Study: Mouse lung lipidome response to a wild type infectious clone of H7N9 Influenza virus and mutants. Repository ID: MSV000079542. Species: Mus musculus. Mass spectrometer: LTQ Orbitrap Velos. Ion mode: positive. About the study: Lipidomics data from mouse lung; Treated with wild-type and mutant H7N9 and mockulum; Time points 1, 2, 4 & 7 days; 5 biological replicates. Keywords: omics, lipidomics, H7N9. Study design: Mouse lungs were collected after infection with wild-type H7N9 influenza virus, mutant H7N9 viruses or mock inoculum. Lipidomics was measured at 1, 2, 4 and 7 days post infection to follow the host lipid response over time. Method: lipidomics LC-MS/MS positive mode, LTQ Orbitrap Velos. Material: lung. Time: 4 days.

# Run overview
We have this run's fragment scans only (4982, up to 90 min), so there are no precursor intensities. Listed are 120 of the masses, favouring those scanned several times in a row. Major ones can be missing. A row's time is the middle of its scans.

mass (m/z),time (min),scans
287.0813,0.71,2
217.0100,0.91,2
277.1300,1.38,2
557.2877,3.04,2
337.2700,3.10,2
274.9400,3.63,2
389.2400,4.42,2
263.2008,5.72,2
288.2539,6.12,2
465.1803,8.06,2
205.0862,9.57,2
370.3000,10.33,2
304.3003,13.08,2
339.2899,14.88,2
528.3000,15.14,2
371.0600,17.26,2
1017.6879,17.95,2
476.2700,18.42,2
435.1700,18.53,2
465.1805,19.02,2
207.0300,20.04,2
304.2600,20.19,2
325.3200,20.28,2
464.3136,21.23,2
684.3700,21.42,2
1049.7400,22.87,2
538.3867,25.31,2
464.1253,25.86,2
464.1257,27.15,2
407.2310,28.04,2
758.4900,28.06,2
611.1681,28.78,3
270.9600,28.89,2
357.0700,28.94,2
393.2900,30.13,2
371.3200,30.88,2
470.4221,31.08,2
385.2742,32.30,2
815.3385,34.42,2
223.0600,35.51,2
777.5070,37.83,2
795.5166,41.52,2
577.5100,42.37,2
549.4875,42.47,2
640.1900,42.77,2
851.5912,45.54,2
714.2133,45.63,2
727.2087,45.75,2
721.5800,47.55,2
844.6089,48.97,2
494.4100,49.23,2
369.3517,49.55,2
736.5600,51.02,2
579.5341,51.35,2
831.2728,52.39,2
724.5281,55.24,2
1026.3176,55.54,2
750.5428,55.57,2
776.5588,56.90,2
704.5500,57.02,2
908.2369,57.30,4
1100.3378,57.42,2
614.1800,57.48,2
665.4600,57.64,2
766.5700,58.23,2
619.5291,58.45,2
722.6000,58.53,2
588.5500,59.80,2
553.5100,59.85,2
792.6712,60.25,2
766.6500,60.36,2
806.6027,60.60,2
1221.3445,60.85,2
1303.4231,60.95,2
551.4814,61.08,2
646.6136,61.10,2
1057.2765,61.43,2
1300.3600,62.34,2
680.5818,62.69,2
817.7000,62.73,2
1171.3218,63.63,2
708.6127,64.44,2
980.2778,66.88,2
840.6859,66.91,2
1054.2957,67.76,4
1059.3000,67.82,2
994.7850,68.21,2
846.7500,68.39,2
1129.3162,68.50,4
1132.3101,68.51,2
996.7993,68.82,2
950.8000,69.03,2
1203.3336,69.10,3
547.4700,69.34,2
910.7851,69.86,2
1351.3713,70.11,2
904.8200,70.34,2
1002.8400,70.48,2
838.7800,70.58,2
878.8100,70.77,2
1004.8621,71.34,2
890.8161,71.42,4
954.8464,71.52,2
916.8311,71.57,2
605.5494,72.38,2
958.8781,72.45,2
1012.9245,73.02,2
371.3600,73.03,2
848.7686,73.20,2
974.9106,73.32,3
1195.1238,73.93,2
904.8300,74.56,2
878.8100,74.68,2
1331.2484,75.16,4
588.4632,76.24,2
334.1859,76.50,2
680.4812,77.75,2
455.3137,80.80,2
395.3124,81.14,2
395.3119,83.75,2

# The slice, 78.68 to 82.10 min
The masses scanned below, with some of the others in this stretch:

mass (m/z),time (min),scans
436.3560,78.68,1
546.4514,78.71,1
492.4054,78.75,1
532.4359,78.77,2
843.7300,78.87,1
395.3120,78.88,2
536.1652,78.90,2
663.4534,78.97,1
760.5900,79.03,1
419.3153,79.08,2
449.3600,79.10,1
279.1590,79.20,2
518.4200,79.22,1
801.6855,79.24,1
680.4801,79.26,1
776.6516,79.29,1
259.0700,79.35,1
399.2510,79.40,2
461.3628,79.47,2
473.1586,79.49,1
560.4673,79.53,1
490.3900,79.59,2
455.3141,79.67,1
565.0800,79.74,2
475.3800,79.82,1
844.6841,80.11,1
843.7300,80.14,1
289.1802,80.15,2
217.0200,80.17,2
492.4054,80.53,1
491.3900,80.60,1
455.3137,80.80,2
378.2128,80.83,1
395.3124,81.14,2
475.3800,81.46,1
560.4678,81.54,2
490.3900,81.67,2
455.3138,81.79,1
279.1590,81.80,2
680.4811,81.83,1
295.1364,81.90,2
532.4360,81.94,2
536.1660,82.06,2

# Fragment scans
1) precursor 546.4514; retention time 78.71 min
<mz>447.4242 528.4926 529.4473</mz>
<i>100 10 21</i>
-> Best ion formula, uncertain: C34H60NO4+. A better scan would help confirm this.

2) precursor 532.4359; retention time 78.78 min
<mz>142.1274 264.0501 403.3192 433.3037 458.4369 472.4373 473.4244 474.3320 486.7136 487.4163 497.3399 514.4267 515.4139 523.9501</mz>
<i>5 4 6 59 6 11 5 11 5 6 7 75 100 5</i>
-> Best ion formula, uncertain: C33H58NO4+.

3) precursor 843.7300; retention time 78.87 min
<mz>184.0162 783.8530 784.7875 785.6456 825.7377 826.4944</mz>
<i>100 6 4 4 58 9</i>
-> Tentatively the lipid SM 44:1;O2 (C49H100N2O6P, [M]+).
Annotated peaks:
  184.0162: C7H7NO3P+

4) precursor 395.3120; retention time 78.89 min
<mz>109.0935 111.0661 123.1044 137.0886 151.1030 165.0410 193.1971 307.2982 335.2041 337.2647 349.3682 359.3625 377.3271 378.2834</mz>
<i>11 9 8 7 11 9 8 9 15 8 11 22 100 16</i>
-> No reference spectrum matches. No confident formula. Small ions: 165.0410 C6H5N4O2+, 111.0661 C4H7N4+.

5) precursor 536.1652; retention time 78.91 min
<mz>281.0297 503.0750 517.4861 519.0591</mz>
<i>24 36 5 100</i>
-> Likely siloxane background ion. A better scan would help confirm this.

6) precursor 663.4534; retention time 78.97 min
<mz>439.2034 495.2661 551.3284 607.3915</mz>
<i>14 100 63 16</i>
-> Likely Tris(2,4-di-tert-butylphenyl)phosphate, CC(C)(C)c1ccc(OP(=O)(Oc2ccc(C(C)(C)C)cc2C(C)(C)C)Oc2ccc(C(C)(C)C)cc2C(C)(C)C)c(C(C)(C)C)c1 (C42H63O4P, [M+H]+).
Structure candidates for C42H63O4P [M+H]+, most likely first:
  Tris(2,4-di-tert-butylphenyl)phosphate, CC(C)(C)c1ccc(OP(=O)(Oc2ccc(C(C)(C)C)cc2C(C)(C)C)Oc2ccc(C(C)(C)C)cc2C(C)(C)C)c(C(C)(C)C)c1 (80%)
  tris(3,5-ditert-butylphenyl) phosphate, CC(C)(C)c1cc(OP(=O)(Oc2cc(C(C)(C)C)cc(C(C)(C)C)c2)Oc2cc(C(C)(C)C)cc(C(C)(C)C)c2)cc(C(C)(C)C)c1 (4%)
  other (16%)
Annotated peaks:
  607.3915: C38H56O4P+
  551.3284: C34H48O4P+
  495.2661: C30H40O4P+
  439.2034: C26H32O4P+

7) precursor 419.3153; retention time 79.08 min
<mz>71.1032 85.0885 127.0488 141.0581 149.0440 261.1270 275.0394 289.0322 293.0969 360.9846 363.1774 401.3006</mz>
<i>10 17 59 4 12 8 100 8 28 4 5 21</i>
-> Best ion formula, uncertain: C26H43O4+. A better scan would help confirm this. Some main peaks are unassigned, so the spectrum may be mixed.

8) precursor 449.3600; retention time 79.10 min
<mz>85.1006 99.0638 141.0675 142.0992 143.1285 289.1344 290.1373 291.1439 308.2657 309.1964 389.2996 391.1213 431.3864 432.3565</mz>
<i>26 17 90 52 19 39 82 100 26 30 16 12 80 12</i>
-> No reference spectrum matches. No confident formula. Small ions: 143.1285 C6H15N4+, 85.1006 C6H13+.

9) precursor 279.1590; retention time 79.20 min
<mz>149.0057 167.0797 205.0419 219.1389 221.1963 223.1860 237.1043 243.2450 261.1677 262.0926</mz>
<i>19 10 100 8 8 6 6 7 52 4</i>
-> Composition C16H23O4+; not identified further. A better scan would help confirm this. Some main peaks are unassigned, so the spectrum may be mixed.

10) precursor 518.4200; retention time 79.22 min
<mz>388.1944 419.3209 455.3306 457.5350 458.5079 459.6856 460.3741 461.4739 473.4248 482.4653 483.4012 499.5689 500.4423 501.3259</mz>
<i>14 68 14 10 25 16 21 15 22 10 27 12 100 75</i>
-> Best ion formula, uncertain: C32H56NO4+.

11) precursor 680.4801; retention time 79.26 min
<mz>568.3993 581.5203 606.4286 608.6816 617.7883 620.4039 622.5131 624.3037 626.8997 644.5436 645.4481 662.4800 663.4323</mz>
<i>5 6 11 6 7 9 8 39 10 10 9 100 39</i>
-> Best ion formula, uncertain: C42H67NO4P+. This ion alone may not settle the call. Some main peaks are unassigned, so the spectrum may be mixed.

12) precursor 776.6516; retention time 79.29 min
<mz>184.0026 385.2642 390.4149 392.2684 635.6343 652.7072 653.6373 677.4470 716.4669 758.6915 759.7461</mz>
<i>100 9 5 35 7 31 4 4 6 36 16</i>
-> Best ion formula, uncertain: C44H91NO7P+.

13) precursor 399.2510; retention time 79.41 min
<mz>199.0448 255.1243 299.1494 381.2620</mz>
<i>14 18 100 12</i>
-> Composition C18H40O7P+; not identified further. A better scan would help confirm this. Some main peaks are unassigned, so the spectrum may be mixed.

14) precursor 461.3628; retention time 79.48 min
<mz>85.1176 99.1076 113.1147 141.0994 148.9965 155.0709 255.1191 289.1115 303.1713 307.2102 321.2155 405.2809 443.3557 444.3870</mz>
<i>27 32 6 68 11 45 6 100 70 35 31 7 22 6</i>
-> Composition C29H49O4+; not identified further. A better scan would help confirm this. Some main peaks are unassigned, so the spectrum may be mixed.

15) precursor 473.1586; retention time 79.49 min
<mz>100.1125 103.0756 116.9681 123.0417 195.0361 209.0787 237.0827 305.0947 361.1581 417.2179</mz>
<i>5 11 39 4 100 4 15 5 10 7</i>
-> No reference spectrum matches. No confident formula. Small ions: 103.0756 C5H11O2+, 100.1125 C6H14N+.

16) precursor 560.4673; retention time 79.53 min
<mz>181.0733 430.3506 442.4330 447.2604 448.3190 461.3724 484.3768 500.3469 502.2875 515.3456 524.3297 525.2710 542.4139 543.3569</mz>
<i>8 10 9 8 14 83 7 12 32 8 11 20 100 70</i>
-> Composition C35H62NO4+; not identified further. A better scan would help confirm this. Some main peaks are unassigned, so the spectrum may be mixed.

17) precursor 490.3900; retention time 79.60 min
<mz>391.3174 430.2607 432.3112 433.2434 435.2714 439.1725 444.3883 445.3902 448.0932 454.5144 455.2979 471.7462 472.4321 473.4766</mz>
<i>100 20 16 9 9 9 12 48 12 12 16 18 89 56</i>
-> Best ion formula, uncertain: C30H52NO4+.

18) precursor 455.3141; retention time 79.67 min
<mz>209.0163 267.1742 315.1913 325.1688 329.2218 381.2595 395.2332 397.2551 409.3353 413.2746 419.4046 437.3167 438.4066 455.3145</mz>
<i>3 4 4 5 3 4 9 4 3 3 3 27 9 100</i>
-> Best ion formula, uncertain: C27H44NaO4+. A better scan would help confirm this.

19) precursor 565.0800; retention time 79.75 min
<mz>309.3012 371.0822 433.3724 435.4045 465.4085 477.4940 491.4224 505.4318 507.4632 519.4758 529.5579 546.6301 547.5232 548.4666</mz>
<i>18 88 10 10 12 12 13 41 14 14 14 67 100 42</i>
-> Best ion formula, uncertain: C16H27N2O16P2+. A better scan would help confirm this.

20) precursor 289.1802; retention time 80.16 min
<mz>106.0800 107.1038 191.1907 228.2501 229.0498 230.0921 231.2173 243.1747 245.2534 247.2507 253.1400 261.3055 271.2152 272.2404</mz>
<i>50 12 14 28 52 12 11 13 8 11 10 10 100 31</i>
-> Best ion formula, uncertain: C18H25O3+. A better scan would help confirm this. Some main peaks are unassigned, so the spectrum may be mixed.

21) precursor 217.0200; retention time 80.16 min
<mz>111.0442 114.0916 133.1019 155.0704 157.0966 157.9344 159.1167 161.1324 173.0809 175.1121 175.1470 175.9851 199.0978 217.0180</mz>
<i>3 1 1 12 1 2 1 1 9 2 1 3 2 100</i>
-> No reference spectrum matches. No confident formula.

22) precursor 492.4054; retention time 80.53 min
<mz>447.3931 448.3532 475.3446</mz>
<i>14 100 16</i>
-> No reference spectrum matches. Candidate ion formulas, none certain: C30H54NO4+, score 0.28.

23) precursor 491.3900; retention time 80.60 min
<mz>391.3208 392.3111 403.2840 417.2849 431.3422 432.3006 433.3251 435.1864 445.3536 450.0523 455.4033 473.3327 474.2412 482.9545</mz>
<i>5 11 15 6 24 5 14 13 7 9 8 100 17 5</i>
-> Best ion formula, uncertain: C30H52NO4+. What was isolated is the M+1 isotope of that ion.

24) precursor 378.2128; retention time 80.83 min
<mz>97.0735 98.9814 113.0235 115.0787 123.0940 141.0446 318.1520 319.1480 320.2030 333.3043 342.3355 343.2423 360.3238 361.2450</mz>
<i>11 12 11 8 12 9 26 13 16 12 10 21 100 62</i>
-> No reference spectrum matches. No confident formula. Small ions: 141.0446 C9H5N2+, 113.0235 C5H5O3+.

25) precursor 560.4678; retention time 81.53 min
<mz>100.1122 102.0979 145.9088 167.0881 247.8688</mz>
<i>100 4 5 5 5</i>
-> Best ion formula, uncertain: C35H62NO4+.
Annotated peaks:
  100.1122: C6H14N+

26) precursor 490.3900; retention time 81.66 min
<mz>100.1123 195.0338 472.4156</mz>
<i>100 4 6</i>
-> Best ion formula, uncertain: C30H52NO4+. A better scan would help confirm this.
Annotated peaks:
  100.1123: C6H14N+

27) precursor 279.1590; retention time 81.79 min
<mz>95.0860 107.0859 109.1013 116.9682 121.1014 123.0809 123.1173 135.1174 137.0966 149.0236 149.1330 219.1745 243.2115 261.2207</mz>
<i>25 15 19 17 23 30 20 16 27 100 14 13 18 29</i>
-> Ion C16H23O4+, likely [M+H]+ of C16H22O4; structure open. Likely class: Benzene and substituted derivatives.
Structure candidates for C16H22O4 [M+H]+, most likely first:
  Dibutyl phthalate, CCCCOC(=O)c1ccccc1C(=O)OCCCC (20%)
  Diisobutyl phthalate, CC(C)COC(=O)c1ccccc1C(=O)OCC(C)C (6%)
  Octyl hydrogen phthalate, CCCCCCCCOC(=O)c1ccccc1C(=O)O (5%)
  MEHP, CCCCC(CC)COC(=O)c1ccccc1C(=O)O (4%)
  other (65%)
Annotated peaks:
  149.1330: C11H17+
  149.0236: C8H5O3+
  137.0966: C9H13O+
  135.1174: C10H15+
  123.1173: C9H15+
  123.0809: C8H11O+
  121.1014: C9H13+
  109.1013: C8H13+
  107.0859: C8H11+
  95.0860: C7H11+

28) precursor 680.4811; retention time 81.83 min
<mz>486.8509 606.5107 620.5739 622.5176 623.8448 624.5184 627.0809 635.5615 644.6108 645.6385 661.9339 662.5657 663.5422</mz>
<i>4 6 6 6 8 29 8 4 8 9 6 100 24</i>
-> Best ion formula, uncertain: C42H67NO4P+. This ion alone may not settle the call. Some main peaks are unassigned, so the spectrum may be mixed.

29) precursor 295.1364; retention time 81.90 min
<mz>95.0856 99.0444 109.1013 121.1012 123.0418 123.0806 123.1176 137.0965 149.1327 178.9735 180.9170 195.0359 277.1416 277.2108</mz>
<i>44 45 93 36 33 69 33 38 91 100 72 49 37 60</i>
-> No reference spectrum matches. No confident formula. Small ions: 149.1327 C11H17+, 137.0965 C9H13O+, 123.1176 C9H15+, 123.0806 C8H11O+, 121.1012 C9H13+, 109.1013 C8H13+, 99.0444 C5H7O2+, 95.0856 C7H11+.

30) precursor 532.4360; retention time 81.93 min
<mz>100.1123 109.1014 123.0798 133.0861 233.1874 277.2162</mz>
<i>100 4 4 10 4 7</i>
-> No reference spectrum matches. Candidate ion formulas, none certain: C33H58NO4+, score 0.79. If C33H58NO4+: assigned ions: 277.2162 C18H29O2+, 123.0798 C8H11O+, 109.1014 C8H13+, 100.1123 C6H14N+.

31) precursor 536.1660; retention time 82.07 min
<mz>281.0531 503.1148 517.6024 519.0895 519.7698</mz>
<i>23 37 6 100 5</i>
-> Likely siloxane background ion. A better scan would help confirm this.

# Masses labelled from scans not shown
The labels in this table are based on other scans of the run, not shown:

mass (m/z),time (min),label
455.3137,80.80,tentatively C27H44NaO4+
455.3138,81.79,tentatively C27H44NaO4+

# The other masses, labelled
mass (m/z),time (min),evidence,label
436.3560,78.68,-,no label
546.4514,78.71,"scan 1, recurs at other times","tentatively C34H60NO4+ (perhaps background, or a peak's tail)"
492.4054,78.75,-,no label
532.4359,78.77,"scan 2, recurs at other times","tentatively C33H58NO4+ (perhaps background, or a peak's tail)"
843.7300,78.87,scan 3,"tentatively SM 44:1;O2, C49H100N2O6P [M]+"
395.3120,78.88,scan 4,no label
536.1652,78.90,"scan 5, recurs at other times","probably a siloxane background ion (perhaps background, or a peak's tail)"
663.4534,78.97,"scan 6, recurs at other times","likely Tris(2,4-di-tert-butylphenyl)phosphate, C42H63O4P [M+H]+, usually a lab contaminant (perhaps background, or a peak's tail)"
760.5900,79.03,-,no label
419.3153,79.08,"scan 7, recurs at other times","tentatively C26H43O4+ (the spectrum may be mixed) (perhaps background, or a peak's tail)"
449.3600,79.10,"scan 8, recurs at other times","no label (perhaps background, or a peak's tail)"
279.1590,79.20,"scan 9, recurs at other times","probably C16H23O4+ (the spectrum may be mixed) (perhaps background, or a peak's tail)"
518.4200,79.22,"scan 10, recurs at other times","tentatively C32H56NO4+ (perhaps background, or a peak's tail)"
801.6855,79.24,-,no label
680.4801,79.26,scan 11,tentatively C42H67NO4P+ (the spectrum may be mixed)
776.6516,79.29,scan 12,tentatively C44H91NO7P+
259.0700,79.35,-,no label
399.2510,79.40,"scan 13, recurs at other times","probably C18H40O7P+ (the spectrum may be mixed) (perhaps background, or a peak's tail)"
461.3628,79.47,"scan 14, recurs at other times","probably C29H49O4+ (the spectrum may be mixed) (perhaps background, or a peak's tail)"
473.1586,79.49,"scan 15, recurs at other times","no label (perhaps background, or a peak's tail)"
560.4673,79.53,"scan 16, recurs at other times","probably C35H62NO4+ (the spectrum may be mixed) (perhaps background, or a peak's tail)"
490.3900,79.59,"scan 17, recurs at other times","tentatively C30H52NO4+ (perhaps background, or a peak's tail)"
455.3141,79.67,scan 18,tentatively C27H44NaO4+
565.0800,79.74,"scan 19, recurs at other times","tentatively C16H27N2O16P2+ (perhaps background, or a peak's tail)"
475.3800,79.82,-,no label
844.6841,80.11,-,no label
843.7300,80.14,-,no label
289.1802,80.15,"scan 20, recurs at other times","tentatively C18H25O3+ (the spectrum may be mixed) (perhaps background, or a peak's tail)"
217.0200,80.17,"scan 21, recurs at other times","no label (perhaps background, or a peak's tail)"
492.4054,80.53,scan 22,no label
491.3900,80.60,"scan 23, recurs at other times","perhaps an isotope peak of C30H52NO4+ (perhaps background, or a peak's tail)"
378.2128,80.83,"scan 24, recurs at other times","no label (perhaps background, or a peak's tail)"
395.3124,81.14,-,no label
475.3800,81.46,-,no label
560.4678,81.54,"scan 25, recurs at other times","tentatively C35H62NO4+ (perhaps background, or a peak's tail)"
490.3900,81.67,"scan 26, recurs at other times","tentatively C30H52NO4+ (perhaps background, or a peak's tail)"
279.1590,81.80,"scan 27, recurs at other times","probably C16H22O4 [M+H]+ (perhaps background, or a peak's tail)"
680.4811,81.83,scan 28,tentatively C42H67NO4P+ (the spectrum may be mixed)
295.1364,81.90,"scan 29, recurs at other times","no label (perhaps background, or a peak's tail)"
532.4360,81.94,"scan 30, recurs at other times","no label (perhaps background, or a peak's tail)"
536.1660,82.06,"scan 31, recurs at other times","probably a siloxane background ion (perhaps background, or a peak's tail)"